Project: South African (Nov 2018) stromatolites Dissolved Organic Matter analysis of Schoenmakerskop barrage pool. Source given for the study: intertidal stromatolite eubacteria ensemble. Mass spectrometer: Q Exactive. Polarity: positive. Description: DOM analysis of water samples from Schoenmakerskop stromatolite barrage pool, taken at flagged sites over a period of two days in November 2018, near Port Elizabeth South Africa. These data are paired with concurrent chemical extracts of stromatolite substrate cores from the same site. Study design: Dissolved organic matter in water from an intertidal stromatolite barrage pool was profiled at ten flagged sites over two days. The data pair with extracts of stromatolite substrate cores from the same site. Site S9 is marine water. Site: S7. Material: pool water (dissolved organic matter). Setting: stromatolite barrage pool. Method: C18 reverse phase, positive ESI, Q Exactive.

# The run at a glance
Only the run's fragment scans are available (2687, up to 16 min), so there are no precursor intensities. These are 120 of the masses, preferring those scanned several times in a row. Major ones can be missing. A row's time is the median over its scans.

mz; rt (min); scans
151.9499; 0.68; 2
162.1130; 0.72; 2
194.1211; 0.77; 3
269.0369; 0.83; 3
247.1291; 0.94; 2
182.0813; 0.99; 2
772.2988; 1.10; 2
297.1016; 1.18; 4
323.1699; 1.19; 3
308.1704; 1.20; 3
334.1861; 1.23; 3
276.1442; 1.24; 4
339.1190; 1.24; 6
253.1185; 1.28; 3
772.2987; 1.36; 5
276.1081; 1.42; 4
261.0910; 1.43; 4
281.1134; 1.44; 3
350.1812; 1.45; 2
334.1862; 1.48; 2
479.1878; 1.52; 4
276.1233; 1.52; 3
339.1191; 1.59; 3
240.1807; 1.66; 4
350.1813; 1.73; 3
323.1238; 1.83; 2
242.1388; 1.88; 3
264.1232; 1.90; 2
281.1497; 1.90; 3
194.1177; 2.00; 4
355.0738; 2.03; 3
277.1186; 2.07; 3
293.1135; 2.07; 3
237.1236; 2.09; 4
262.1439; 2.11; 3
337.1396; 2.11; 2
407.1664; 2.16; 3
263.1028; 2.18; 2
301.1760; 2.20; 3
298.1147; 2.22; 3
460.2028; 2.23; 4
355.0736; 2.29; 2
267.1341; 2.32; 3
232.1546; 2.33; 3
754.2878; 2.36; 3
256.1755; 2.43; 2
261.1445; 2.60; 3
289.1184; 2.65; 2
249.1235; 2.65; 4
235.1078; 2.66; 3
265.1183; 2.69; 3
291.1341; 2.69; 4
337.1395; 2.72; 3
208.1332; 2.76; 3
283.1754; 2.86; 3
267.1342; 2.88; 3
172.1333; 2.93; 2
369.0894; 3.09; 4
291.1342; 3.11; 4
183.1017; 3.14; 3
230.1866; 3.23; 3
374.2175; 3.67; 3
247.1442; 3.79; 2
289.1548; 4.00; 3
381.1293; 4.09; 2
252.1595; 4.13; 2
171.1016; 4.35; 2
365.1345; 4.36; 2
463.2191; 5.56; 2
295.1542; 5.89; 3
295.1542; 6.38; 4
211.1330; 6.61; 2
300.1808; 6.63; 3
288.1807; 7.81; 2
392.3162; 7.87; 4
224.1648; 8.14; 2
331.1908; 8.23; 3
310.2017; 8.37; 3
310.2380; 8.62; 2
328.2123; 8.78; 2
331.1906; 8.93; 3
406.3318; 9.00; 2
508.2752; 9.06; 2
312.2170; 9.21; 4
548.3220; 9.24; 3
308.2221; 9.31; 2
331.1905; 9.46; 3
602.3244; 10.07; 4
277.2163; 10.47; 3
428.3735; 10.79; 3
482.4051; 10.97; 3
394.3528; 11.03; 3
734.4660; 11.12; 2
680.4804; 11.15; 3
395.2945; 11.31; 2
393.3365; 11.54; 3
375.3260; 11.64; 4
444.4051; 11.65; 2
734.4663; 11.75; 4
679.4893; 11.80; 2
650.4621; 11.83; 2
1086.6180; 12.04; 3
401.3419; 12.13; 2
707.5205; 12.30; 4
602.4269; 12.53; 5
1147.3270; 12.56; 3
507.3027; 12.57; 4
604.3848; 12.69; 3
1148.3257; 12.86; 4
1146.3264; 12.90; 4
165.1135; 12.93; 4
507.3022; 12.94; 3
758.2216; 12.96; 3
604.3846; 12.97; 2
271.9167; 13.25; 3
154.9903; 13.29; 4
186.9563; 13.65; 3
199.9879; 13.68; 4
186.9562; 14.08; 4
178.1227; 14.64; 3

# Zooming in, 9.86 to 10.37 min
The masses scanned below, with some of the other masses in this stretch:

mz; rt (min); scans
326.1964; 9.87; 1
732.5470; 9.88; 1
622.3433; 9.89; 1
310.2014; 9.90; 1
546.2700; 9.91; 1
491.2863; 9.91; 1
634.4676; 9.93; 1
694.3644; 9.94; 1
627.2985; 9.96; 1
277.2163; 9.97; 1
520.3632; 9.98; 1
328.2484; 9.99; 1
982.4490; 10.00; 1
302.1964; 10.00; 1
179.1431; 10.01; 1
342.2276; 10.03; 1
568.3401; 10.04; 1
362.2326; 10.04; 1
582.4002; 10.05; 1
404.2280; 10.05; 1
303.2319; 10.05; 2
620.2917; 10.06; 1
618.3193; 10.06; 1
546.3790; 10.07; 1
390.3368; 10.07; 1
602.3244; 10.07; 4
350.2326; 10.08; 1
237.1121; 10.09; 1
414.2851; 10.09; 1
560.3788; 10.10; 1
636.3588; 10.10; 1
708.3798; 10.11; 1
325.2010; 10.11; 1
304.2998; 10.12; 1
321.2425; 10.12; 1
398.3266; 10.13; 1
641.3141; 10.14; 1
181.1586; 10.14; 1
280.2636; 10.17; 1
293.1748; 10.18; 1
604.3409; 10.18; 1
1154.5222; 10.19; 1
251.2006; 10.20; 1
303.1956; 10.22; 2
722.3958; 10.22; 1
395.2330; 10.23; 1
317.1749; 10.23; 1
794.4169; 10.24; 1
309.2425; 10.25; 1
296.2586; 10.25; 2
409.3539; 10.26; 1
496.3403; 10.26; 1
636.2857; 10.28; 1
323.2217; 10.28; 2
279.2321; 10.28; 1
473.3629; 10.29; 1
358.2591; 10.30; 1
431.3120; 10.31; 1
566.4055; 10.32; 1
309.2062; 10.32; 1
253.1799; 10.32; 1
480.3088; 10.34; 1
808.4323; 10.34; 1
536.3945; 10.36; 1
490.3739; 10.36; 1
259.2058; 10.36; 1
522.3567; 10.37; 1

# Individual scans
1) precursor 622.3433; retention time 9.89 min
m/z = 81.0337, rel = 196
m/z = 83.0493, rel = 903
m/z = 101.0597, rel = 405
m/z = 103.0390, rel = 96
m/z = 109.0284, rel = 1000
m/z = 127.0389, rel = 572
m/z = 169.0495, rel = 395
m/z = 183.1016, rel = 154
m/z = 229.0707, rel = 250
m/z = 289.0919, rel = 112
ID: Ion C29H52NO13+, likely [M+NH4]+ of C29H48O13; structure open. Confidence 0.99. Likely class: Prenol lipids.
Peaks: 81.0337: C5H5O+; 83.0493: C5H7O+; 101.0597: C5H9O2+; 103.0390: C4H7O3+; 109.0284: C6H5O2+; 127.0389: C6H7O3+; 169.0495: C8H9O4+; 183.1016: C10H15O3+; 229.0707: C10H13O6+; 289.0919: C12H17O8+

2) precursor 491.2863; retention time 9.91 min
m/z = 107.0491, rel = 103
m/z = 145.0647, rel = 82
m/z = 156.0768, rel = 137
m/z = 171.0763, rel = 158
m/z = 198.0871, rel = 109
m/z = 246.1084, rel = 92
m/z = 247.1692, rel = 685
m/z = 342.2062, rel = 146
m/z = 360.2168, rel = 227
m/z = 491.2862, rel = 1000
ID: Best ion formula, uncertain: C25H39N4O6+. Confidence 0.51.
Peaks: 107.0491: C7H7O+; 145.0647: C10H9O+; 156.0768: C6H10N3O2+; 171.0763: C7H11N2O3+; 198.0871: C8H12N3O3+; 246.1084: C9H16N3O5+; 247.1692: C16H23O2+; 342.2062: C21H28NO3+; 360.2168: C21H30NO4+; 491.2862: precursor

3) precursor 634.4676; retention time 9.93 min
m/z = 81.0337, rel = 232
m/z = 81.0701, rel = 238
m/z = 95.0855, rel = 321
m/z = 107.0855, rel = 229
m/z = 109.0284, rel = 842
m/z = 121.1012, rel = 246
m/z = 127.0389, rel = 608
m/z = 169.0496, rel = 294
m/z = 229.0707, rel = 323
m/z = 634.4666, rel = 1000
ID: Best ion formula, uncertain: C37H64NO7+. A better scan would help confirm this. Confidence 0.89.
Peaks: 81.0337: C5H5O+; 81.0701: C6H9+; 95.0855: C7H11+; 107.0855: C8H11+; 109.0284: C6H5O2+; 127.0389: C6H7O3+; 169.0496: C8H9O4+; 229.0707: C10H13O6+; 634.4666: precursor

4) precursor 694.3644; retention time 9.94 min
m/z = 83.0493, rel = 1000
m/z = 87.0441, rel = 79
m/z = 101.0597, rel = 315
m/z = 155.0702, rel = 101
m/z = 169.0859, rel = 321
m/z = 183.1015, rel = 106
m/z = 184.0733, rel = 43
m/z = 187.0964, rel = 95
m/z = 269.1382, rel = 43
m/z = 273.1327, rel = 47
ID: Ion C32H56NO15+, likely [M+NH4]+ of C32H52O15; structure open. Confidence 0.97. Likely class: Carboxylic acids and derivatives.
Peaks: 83.0493: C5H7O+; 87.0441: C4H7O2+; 101.0597: C5H9O2+; 155.0702: C8H11O3+; 169.0859: C9H13O3+; 183.1015: C10H15O3+; 187.0964: C9H15O4+; 269.1382: C14H21O5+; 273.1327: C13H21O6+

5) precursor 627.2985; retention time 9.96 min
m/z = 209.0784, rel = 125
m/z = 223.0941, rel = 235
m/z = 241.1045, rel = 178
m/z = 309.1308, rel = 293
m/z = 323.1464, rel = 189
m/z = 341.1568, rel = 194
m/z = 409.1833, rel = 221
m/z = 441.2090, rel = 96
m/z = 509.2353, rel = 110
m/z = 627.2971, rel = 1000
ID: Elutes with scan 1, and together they fit one molecule, C29H48O13, as [M+NH4]+ there and [M+Na]+ here. So this ion is probably C29H48NaO13+.
Peaks: 209.0784: C9H14NaO4+; 223.0941: C10H16NaO4+; 241.1045: C10H18NaO5+; 309.1308: C14H22NaO6+; 323.1464: C15H24NaO6+; 341.1568: C15H26NaO7+; 409.1833: C19H30NaO8+; 441.2090: C20H34NaO9+; 509.2353: C24H38NaO10+; 627.2971: precursor

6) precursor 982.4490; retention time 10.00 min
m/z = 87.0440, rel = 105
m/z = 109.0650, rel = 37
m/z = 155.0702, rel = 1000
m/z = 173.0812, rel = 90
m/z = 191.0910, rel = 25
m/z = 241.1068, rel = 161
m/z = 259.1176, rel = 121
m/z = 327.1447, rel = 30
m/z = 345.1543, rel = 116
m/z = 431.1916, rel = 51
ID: Ion C44H72NO23+, likely [M+NH4]+ of C44H68O23; structure open. Confidence 0.85.
Chance of each structure for C44H68O23 [M+NH4]+: CC(O)CC(=O)OC(C)CC(=O)OC(C)CC(=O)OC(C)CC(=O)OC(C)CC(=O)OC(C)CC(=O)OC(C)CC(=O)OC(C)CC(=O)OC(C)CC(=O)OC(C)CC(=O)OC(C)CC(=O)O (in silico), p=20%; none of these, p=80%
Peaks: 87.0440: C4H7O2+; 155.0702: C8H11O3+; 173.0812: C8H13O4+; 241.1068: C12H17O5+; 259.1176: C12H19O6+; 345.1543: C16H25O8+; 431.1916: C20H31O10+

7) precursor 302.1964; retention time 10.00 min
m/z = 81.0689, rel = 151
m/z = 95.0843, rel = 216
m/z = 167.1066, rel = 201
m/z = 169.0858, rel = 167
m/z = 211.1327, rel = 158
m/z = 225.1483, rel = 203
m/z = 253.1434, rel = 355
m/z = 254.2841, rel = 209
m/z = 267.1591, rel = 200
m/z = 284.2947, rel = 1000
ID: Ion C15H28NO5+, likely [M+NH4]+ of C15H24O5; structure open.

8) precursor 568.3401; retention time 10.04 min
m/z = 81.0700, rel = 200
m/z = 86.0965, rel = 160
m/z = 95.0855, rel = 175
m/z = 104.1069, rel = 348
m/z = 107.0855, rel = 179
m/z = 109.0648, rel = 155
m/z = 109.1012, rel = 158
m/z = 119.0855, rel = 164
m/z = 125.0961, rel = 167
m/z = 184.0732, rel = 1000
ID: LPC 22:6, C30H50NO7P, [M+H]+; lysophosphatidylcholine by its class-specific fragments.
Peaks: 81.0700: C6H9+; 86.0965: C5H12N+; 95.0855: C7H11+; 104.1069: C5H14NO+; 107.0855: C8H11+; 109.0648: C7H9O+; 109.1012: C8H13+; 119.0855: C9H11+; 125.0961: C8H13O+; 184.0732: C5H15NO4P+

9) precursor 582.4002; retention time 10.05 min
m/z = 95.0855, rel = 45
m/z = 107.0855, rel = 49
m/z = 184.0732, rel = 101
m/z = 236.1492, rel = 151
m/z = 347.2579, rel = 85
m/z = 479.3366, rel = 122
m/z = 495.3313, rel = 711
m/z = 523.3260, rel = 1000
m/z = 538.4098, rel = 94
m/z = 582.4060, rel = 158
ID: Mass differences fit C3H9N to 523.3260. Formula candidates: C32H56NO8+, score 0.82. If right, neutral C32H52O8, [M+NH4]+. Assuming C32H56NO8+: assigned product ions: 538.4098 C31H56NO6+, 523.3260 C29H47O8+, 495.3313 C28H47O7+, 479.3366 C28H47O6+, 347.2579 C22H35O3+, 236.1492 C10H22NO5+, 107.0855 C8H11+, 95.0855 C7H11+. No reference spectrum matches.

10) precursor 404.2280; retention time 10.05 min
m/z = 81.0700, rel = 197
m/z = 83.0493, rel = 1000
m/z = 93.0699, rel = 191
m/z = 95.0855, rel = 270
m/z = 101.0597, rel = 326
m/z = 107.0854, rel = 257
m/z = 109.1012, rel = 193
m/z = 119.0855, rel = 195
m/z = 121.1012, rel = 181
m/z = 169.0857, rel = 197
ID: Best ion formula, uncertain: C19H34NO8+. Confidence 0.59.
Peaks: 81.0700: C6H9+; 83.0493: C5H7O+; 93.0699: C7H9+; 95.0855: C7H11+; 101.0597: C5H9O2+; 107.0854: C8H11+; 109.1012: C8H13+; 119.0855: C9H11+; 169.0857: C9H13O3+

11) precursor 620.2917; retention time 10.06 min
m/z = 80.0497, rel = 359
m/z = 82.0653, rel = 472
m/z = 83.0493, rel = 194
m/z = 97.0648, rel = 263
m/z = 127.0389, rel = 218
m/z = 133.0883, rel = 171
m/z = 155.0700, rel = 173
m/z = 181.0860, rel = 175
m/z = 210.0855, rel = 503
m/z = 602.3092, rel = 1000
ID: By mass alone: 155.0700 C8H11O3+, 127.0389 C6H7O3+, 97.0648 C6H9O+, 83.0493 C5H7O+, 82.0653 C5H8N+, 80.0497 C5H6N+. Formula: undetermined. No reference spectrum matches.

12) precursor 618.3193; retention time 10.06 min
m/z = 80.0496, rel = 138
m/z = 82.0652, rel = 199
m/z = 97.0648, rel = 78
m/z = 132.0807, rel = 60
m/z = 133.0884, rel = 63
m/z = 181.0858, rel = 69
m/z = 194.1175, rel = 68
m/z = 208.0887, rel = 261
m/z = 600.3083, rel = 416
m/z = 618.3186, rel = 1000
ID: Mass differences fit H2O to 600.3083. Formula candidates: C33H49NO8P+, score 0.79; C34H49ClNO7+, score 0.13. If right, neutral C33H48NO8P, [M+H]+. Assuming C33H49NO8P+: peaks explained: 600.3083 C33H47NO7P+, 194.1175 C11H16NO2+, 181.0858 C10H13O3+, 132.0807 C9H10N+, 97.0648 C6H9O+, 82.0652 C5H8N+, 80.0496 C5H6N+. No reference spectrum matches.

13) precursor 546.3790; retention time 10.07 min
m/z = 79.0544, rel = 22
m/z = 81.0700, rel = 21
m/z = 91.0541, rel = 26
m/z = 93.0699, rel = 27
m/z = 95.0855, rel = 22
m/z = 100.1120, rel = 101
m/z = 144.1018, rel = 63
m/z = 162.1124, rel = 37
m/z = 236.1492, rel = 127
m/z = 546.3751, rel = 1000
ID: Fragments are those of a lyso-DGTS or lyso-DGTA betaine lipid. Mass fits LDGTS 22:6, C32H51NO6, as [M+H]+. Double-bond position and branching are not determined.
Peaks: 79.0544: C6H7+; 81.0700: C6H9+; 91.0541: C7H7+; 93.0699: C7H9+; 95.0855: C7H11+; 100.1120: C6H14N+; 144.1018: C7H14NO2+; 162.1124: C7H16NO3+; 236.1492: C10H22NO5+; 546.3751: precursor

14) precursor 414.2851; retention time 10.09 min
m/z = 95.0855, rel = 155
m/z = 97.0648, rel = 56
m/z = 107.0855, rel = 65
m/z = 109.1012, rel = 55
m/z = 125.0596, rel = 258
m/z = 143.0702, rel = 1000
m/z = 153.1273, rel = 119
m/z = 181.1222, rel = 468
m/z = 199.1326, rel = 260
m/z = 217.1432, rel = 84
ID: The ion is C22H40NO6+. Confidence 0.98.
Peaks: 95.0855: C7H11+; 97.0648: C6H9O+; 107.0855: C8H11+; 109.1012: C8H13+; 125.0596: C7H9O2+; 143.0702: C7H11O3+; 153.1273: C10H17O+; 181.1222: C11H17O2+; 199.1326: C11H19O3+; 217.1432: C11H21O4+

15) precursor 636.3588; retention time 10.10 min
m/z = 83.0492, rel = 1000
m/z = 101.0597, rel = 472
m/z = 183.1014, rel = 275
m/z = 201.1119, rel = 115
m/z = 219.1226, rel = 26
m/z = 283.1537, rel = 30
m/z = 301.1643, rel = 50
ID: Ion C30H54NO13+, likely [M+NH4]+ of C30H50O13; structure open. Confidence 0.83.
Peaks: 83.0492: C5H7O+; 101.0597: C5H9O2+; 183.1014: C10H15O3+; 201.1119: C10H17O4+; 301.1643: C15H25O6+

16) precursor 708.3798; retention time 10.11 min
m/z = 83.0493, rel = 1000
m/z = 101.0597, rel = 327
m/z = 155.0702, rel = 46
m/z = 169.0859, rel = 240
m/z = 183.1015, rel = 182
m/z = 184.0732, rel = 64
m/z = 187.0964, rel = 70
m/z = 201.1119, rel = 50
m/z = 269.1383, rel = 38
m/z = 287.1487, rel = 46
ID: Ion C33H58NO15+, likely [M+NH4]+ of C33H54O15; structure open. Confidence 0.97.
Peaks: 83.0493: C5H7O+; 101.0597: C5H9O2+; 155.0702: C8H11O3+; 169.0859: C9H13O3+; 183.1015: C10H15O3+; 187.0964: C9H15O4+; 201.1119: C10H17O4+; 287.1487: C14H23O6+

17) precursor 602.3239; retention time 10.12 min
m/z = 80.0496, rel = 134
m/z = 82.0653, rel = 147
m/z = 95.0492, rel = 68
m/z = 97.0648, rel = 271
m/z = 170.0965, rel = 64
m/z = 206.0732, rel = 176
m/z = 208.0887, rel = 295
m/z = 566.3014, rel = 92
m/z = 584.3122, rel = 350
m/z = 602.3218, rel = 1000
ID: Mass differences fit H2O to 584.3122, 2 H2O to 566.3014. Formula candidates: C33H49NO7P+, score 0.76; C35H44N3O6+, score 0.16. If right, neutral C33H48NO7P, [M+H]+. Assuming C33H49NO7P+: fragment formulas: 584.3122 C33H47NO6P+, 566.3014 C33H45NO5P+, 170.0965 C12H12N+, 97.0648 C6H9O+, 95.0492 C6H7O+, 82.0653 C5H8N+, 80.0496 C5H6N+. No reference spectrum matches.

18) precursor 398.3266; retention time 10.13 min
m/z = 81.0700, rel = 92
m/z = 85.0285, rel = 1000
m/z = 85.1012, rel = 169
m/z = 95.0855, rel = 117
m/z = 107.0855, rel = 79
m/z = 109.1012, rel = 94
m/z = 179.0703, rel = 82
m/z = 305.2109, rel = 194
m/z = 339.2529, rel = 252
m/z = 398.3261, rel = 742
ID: acylcarnitine; CAR 16:1; C23H43NO4; [M+H]+. The chain is known only by its carbons and double bonds.
Peaks: 81.0700: C6H9+; 85.0285: C4H5O2+; 85.1012: C6H13+; 95.0855: C7H11+; 107.0855: C8H11+; 109.1012: C8H13+; 179.0703: C10H11O3+; 339.2529: C20H35O4+; 398.3261: precursor

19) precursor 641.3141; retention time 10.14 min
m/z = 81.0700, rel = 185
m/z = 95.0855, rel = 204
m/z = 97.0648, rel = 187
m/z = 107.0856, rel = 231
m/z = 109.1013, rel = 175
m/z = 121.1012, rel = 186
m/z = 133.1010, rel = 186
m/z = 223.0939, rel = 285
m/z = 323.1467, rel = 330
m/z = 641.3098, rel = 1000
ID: Elutes with scan 15, and together they fit one molecule, C30H50O13, as [M+NH4]+ there and [M+Na]+ here. Going by this scan only: By mass alone: 109.1013 C8H13+, 107.0856 C8H11+, 97.0648 C6H9O+, 95.0855 C7H11+, 81.0700 C6H9+. Formula candidates: C30H50NaO13+, score 0.37. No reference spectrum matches.

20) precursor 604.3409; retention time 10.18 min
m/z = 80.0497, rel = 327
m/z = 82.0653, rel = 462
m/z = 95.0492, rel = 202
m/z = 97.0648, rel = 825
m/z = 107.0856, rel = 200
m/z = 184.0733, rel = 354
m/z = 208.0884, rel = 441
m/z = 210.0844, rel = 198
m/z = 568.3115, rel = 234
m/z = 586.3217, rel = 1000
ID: By mass alone: 107.0856 C8H11+, 97.0648 C6H9O+, 95.0492 C6H7O+, 82.0653 C5H8N+, 80.0497 C5H6N+. Formula: undetermined. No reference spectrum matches.

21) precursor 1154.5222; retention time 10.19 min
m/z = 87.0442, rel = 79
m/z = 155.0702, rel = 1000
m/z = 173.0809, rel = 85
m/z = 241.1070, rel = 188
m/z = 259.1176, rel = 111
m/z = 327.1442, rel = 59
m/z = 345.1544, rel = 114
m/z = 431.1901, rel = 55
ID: Ion C52H84NO27+, likely [M+NH4]+ of C52H80O27; structure open. Confidence 0.88.
Chance of each structure for C52H80O27 [M+NH4]+: CC(O)CC(=O)OC(C)CC(=O)OC(C)CC(=O)OC(C)CC(=O)OC(C)CC(=O)OC(C)CC(=O)OC(C)CC(=O)OC(C)CC(=O)OC(C)CC(=O)OC(C)CC(=O)OC(C)CC(=O)OC(C)CC(=O)OC(C)CC(=O)O (in silico), p=19%; none of these, p=81%
Peaks: 87.0442: C4H7O2+; 155.0702: C8H11O3+; 173.0809: C8H13O4+; 241.1070: C12H17O5+; 259.1176: C12H19O6+; 327.1442: C16H23O7+; 345.1544: C16H25O8+; 431.1901: C20H31O10+

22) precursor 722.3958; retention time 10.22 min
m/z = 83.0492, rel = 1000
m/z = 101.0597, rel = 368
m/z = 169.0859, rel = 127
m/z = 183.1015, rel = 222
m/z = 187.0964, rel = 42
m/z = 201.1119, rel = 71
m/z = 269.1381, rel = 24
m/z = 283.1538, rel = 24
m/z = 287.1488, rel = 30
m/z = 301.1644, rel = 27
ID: Ion C34H60NO15+, likely [M+NH4]+ of C34H56O15; structure open. Confidence 0.94. Likely class: Carboxylic acids and derivatives.
Peaks: 83.0492: C5H7O+; 101.0597: C5H9O2+; 169.0859: C9H13O3+; 183.1015: C10H15O3+; 187.0964: C9H15O4+; 201.1119: C10H17O4+

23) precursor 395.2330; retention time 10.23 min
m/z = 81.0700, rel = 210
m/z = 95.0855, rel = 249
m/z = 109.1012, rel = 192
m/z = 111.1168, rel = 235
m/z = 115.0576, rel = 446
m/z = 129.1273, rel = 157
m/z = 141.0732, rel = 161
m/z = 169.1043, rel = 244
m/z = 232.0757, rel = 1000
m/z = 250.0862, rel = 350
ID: The ion is C24H31N2O3+. Confidence 0.98. Likely class: Benzene and substituted derivatives. A better scan would help confirm this.
Peaks: 81.0700: C6H9+; 95.0855: C7H11+; 109.1012: C8H13+; 111.1168: C8H15+; 129.1273: C8H17O+; 250.0862: C16H12NO2+

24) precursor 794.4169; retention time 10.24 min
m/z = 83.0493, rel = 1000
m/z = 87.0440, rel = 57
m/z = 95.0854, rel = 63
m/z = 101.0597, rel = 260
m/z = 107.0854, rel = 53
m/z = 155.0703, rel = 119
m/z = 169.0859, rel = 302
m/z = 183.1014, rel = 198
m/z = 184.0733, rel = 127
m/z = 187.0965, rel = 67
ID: By mass alone: 155.0703 C8H11O3+, 107.0854 C8H11+, 101.0597 C5H9O2+, 95.0854 C7H11+, 87.0440 C4H7O2+, 83.0493 C5H7O+. Formula: undetermined. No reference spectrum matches.

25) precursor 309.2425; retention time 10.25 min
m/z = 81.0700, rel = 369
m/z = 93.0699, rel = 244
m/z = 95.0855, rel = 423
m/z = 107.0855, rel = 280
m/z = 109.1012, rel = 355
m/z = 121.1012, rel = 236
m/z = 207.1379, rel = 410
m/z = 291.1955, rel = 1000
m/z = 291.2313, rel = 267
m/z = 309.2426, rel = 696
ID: The ion is C19H33O3+. Confidence 1.00.
Peaks: 81.0700: C6H9+; 93.0699: C7H9+; 95.0855: C7H11+; 107.0855: C8H11+; 109.1012: C8H13+; 207.1379: C13H19O2+; 291.2313: C19H31O2+; 309.2426: precursor

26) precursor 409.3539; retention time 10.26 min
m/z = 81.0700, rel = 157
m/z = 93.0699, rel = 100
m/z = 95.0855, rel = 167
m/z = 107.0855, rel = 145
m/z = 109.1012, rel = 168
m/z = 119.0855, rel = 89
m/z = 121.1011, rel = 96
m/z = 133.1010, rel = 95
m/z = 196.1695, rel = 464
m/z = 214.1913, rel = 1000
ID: Formula candidates: C23H45N4O2+, score 0.52. If right, neutral C23H44N4O2, [M+H]+. Assuming C23H45N4O2+: peaks explained: 214.1913 C11H24N3O+, 196.1695 C12H22NO+, 119.0855 C9H11+, 109.1012 C8H13+, 107.0855 C8H11+, 95.0855 C7H11+, 93.0699 C7H9+, 81.0700 C6H9+. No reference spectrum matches.

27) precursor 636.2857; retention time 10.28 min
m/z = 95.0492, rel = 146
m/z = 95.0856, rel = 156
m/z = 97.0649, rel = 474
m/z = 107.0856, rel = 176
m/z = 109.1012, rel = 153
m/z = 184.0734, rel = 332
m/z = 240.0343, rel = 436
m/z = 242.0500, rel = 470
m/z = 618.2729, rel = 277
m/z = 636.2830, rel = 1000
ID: Formula candidates: C28H46NO15+, score 0.86; C26H47NNaO15+, score 0.11. Assuming C28H46NO15+: assigned ions: 242.0500 C6H12NO9+, 240.0343 C6H10NO9+, 109.1012 C8H13+, 107.0856 C8H11+, 97.0649 C6H9O+, 95.0856 C7H11+, 95.0492 C6H7O+. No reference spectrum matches.

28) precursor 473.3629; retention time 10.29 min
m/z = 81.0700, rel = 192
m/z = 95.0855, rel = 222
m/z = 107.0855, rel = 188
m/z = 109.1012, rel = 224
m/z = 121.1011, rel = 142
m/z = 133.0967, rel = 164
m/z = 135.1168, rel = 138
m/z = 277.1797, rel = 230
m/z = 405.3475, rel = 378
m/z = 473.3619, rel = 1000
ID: The ion is C30H49O4+. Confidence 1.00.
Peaks: 81.0700: C6H9+; 95.0855: C7H11+; 107.0855: C8H11+; 109.1012: C8H13+; 135.1168: C10H15+; 277.1797: C17H25O3+; 473.3619: precursor

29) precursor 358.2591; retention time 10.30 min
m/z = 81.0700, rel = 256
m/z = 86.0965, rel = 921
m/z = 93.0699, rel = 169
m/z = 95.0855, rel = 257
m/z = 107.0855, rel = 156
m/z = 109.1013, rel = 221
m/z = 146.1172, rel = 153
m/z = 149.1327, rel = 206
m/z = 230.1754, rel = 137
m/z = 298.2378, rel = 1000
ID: Ion C19H36NO5+, likely [M+H]+ of C19H35NO5; structure open. Confidence 0.81. Likely class: Carboxylic acids and derivatives.
Peaks: 81.0700: C6H9+; 86.0965: C5H12N+; 93.0699: C7H9+; 95.0855: C7H11+; 107.0855: C8H11+; 109.1013: C8H13+; 146.1172: C7H16NO2+; 149.1327: C11H17+; 230.1754: C12H24NO3+; 298.2378: C17H32NO3+

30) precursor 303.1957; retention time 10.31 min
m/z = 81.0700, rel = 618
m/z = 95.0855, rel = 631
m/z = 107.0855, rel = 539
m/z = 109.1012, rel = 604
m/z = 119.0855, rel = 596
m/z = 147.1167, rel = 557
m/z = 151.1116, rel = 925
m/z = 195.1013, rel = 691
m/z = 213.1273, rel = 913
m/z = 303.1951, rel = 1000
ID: The ion is C19H27O3+. Confidence 0.99.
Peaks: 81.0700: C6H9+; 95.0855: C7H11+; 107.0855: C8H11+; 109.1012: C8H13+; 119.0855: C9H11+; 147.1167: C11H15+; 151.1116: C10H15O+; 195.1013: C11H15O3+; 213.1273: C15H17O+; 303.1951: precursor

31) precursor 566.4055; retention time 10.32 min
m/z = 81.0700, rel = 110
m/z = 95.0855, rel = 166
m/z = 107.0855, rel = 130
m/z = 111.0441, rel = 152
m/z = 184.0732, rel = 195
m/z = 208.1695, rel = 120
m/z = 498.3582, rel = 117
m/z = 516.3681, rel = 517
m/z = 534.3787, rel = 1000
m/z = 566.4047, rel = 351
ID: The ion is C32H56NO7+. Confidence 0.98.
Peaks: 81.0700: C6H9+; 95.0855: C7H11+; 107.0855: C8H11+; 111.0441: C6H7O2+; 208.1695: C13H22NO+; 498.3582: C31H48NO4+; 516.3681: C31H50NO5+; 534.3787: C31H52NO6+; 566.4047: precursor

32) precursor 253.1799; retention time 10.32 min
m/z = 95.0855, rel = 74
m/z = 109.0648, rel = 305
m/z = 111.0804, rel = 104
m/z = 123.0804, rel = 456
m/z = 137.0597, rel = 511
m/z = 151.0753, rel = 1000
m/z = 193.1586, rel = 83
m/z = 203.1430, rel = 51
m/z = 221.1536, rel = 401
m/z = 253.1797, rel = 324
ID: The ion is C15H25O3+. Confidence 1.00.
Peaks: 95.0855: C7H11+; 109.0648: C7H9O+; 111.0804: C7H11O+; 137.0597: C8H9O2+; 151.0753: C9H11O2+; 193.1586: C13H21O+; 203.1430: C14H19O+; 221.1536: C14H21O2+; 253.1797: precursor

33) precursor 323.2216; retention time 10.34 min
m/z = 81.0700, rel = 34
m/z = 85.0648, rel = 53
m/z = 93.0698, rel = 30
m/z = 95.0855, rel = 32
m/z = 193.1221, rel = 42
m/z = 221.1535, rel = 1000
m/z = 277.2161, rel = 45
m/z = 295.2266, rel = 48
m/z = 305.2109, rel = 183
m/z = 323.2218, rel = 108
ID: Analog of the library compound (CC(C(=O)O)=C1CCC2(C)CCC(O)C(C)C2C1=O); mass difference +56.0626, +C4H8. 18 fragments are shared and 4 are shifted. That gives C19H30O4 ([M+H]+). The formula is firmer than the structure.
Peaks: 81.0700: C6H9+; 93.0698: C7H9+; 95.0855: C7H11+; 221.1535: C14H21O2+; 277.2161: C18H29O2+; 305.2109: C19H29O3+; 323.2218: precursor

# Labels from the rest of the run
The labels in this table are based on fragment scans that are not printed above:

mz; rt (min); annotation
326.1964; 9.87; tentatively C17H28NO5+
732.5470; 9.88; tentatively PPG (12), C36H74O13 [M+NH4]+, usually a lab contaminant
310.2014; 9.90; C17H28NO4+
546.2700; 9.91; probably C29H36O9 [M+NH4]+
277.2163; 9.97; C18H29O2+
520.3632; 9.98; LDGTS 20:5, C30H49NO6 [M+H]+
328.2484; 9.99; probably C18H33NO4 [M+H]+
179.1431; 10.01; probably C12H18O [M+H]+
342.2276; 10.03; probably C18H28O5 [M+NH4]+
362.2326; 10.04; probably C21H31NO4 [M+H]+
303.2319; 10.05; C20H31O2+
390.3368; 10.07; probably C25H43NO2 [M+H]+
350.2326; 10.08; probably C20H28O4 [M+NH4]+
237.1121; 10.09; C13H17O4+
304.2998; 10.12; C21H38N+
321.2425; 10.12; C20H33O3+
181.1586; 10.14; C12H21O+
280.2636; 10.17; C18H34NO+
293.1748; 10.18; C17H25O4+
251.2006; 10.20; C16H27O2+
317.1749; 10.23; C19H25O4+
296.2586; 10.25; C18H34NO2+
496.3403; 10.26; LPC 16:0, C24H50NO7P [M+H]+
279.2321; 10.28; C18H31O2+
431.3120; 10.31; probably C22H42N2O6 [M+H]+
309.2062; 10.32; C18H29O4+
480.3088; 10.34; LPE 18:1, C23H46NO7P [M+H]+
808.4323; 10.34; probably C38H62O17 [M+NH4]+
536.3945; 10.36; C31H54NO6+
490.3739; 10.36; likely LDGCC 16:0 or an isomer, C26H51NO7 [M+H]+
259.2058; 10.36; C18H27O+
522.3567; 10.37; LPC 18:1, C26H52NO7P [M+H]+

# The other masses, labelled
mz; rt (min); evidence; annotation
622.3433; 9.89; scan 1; probably C29H48O13 [M+NH4]+
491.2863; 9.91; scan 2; tentatively C25H39N4O6+
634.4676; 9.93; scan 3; tentatively C37H64NO7+
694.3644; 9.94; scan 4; probably C32H52O15 [M+NH4]+
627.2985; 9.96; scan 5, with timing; probably [M+Na]+ of the molecule that gives 622.3433 (C29H48O13)
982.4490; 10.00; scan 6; probably C44H68O23 [M+NH4]+
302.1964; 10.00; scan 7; probably C15H24O5 [M+NH4]+
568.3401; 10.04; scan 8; LPC 22:6, C30H50NO7P [M+H]+
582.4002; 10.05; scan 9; unassigned
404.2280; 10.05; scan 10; tentatively C19H34NO8+
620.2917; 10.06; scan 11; unassigned
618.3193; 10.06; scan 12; unassigned
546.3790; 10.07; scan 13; LDGTS 22:6, C32H51NO6 [M+H]+
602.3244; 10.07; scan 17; unassigned
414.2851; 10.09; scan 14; C22H40NO6+
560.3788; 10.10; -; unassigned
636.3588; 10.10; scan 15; probably C30H50O13 [M+NH4]+
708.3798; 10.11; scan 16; probably C33H54O15 [M+NH4]+
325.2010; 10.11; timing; probably [M+H]+ of the molecule that gives 342.2276 (C18H28O5)
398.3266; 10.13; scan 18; CAR 16:1, C23H43NO4 [M+H]+
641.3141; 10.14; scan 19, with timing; probably [M+Na]+ of the molecule that gives 636.3588 (C30H50O13)
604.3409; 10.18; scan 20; unassigned
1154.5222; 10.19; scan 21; probably C52H80O27 [M+NH4]+
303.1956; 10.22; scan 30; C19H27O3+
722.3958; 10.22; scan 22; probably C34H56O15 [M+NH4]+
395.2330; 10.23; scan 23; probably C24H31N2O3+
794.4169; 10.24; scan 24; unassigned
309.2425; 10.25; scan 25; C19H33O3+
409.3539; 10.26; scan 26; unassigned
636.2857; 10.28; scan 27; unassigned
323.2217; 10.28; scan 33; probably C19H30O4 [M+H]+
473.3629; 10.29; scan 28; C30H49O4+
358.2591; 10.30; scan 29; probably C19H35NO5 [M+H]+
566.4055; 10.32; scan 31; C32H56NO7+
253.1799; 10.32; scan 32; C15H25O3+

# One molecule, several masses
- At 9.89 min, 2 masses probably come from one molecule, C29H48O13: 622.3433 [M+NH4]+ and 627.2985 [M+Na]+.
- At 10.03 min, 2 masses probably come from one molecule, C18H28O5: 342.2276 [M+NH4]+ and 325.2010 [M+H]+.
- At 10.10 min, 2 masses probably come from one molecule, C30H50O13: 636.3588 [M+NH4]+ and 641.3141 [M+Na]+.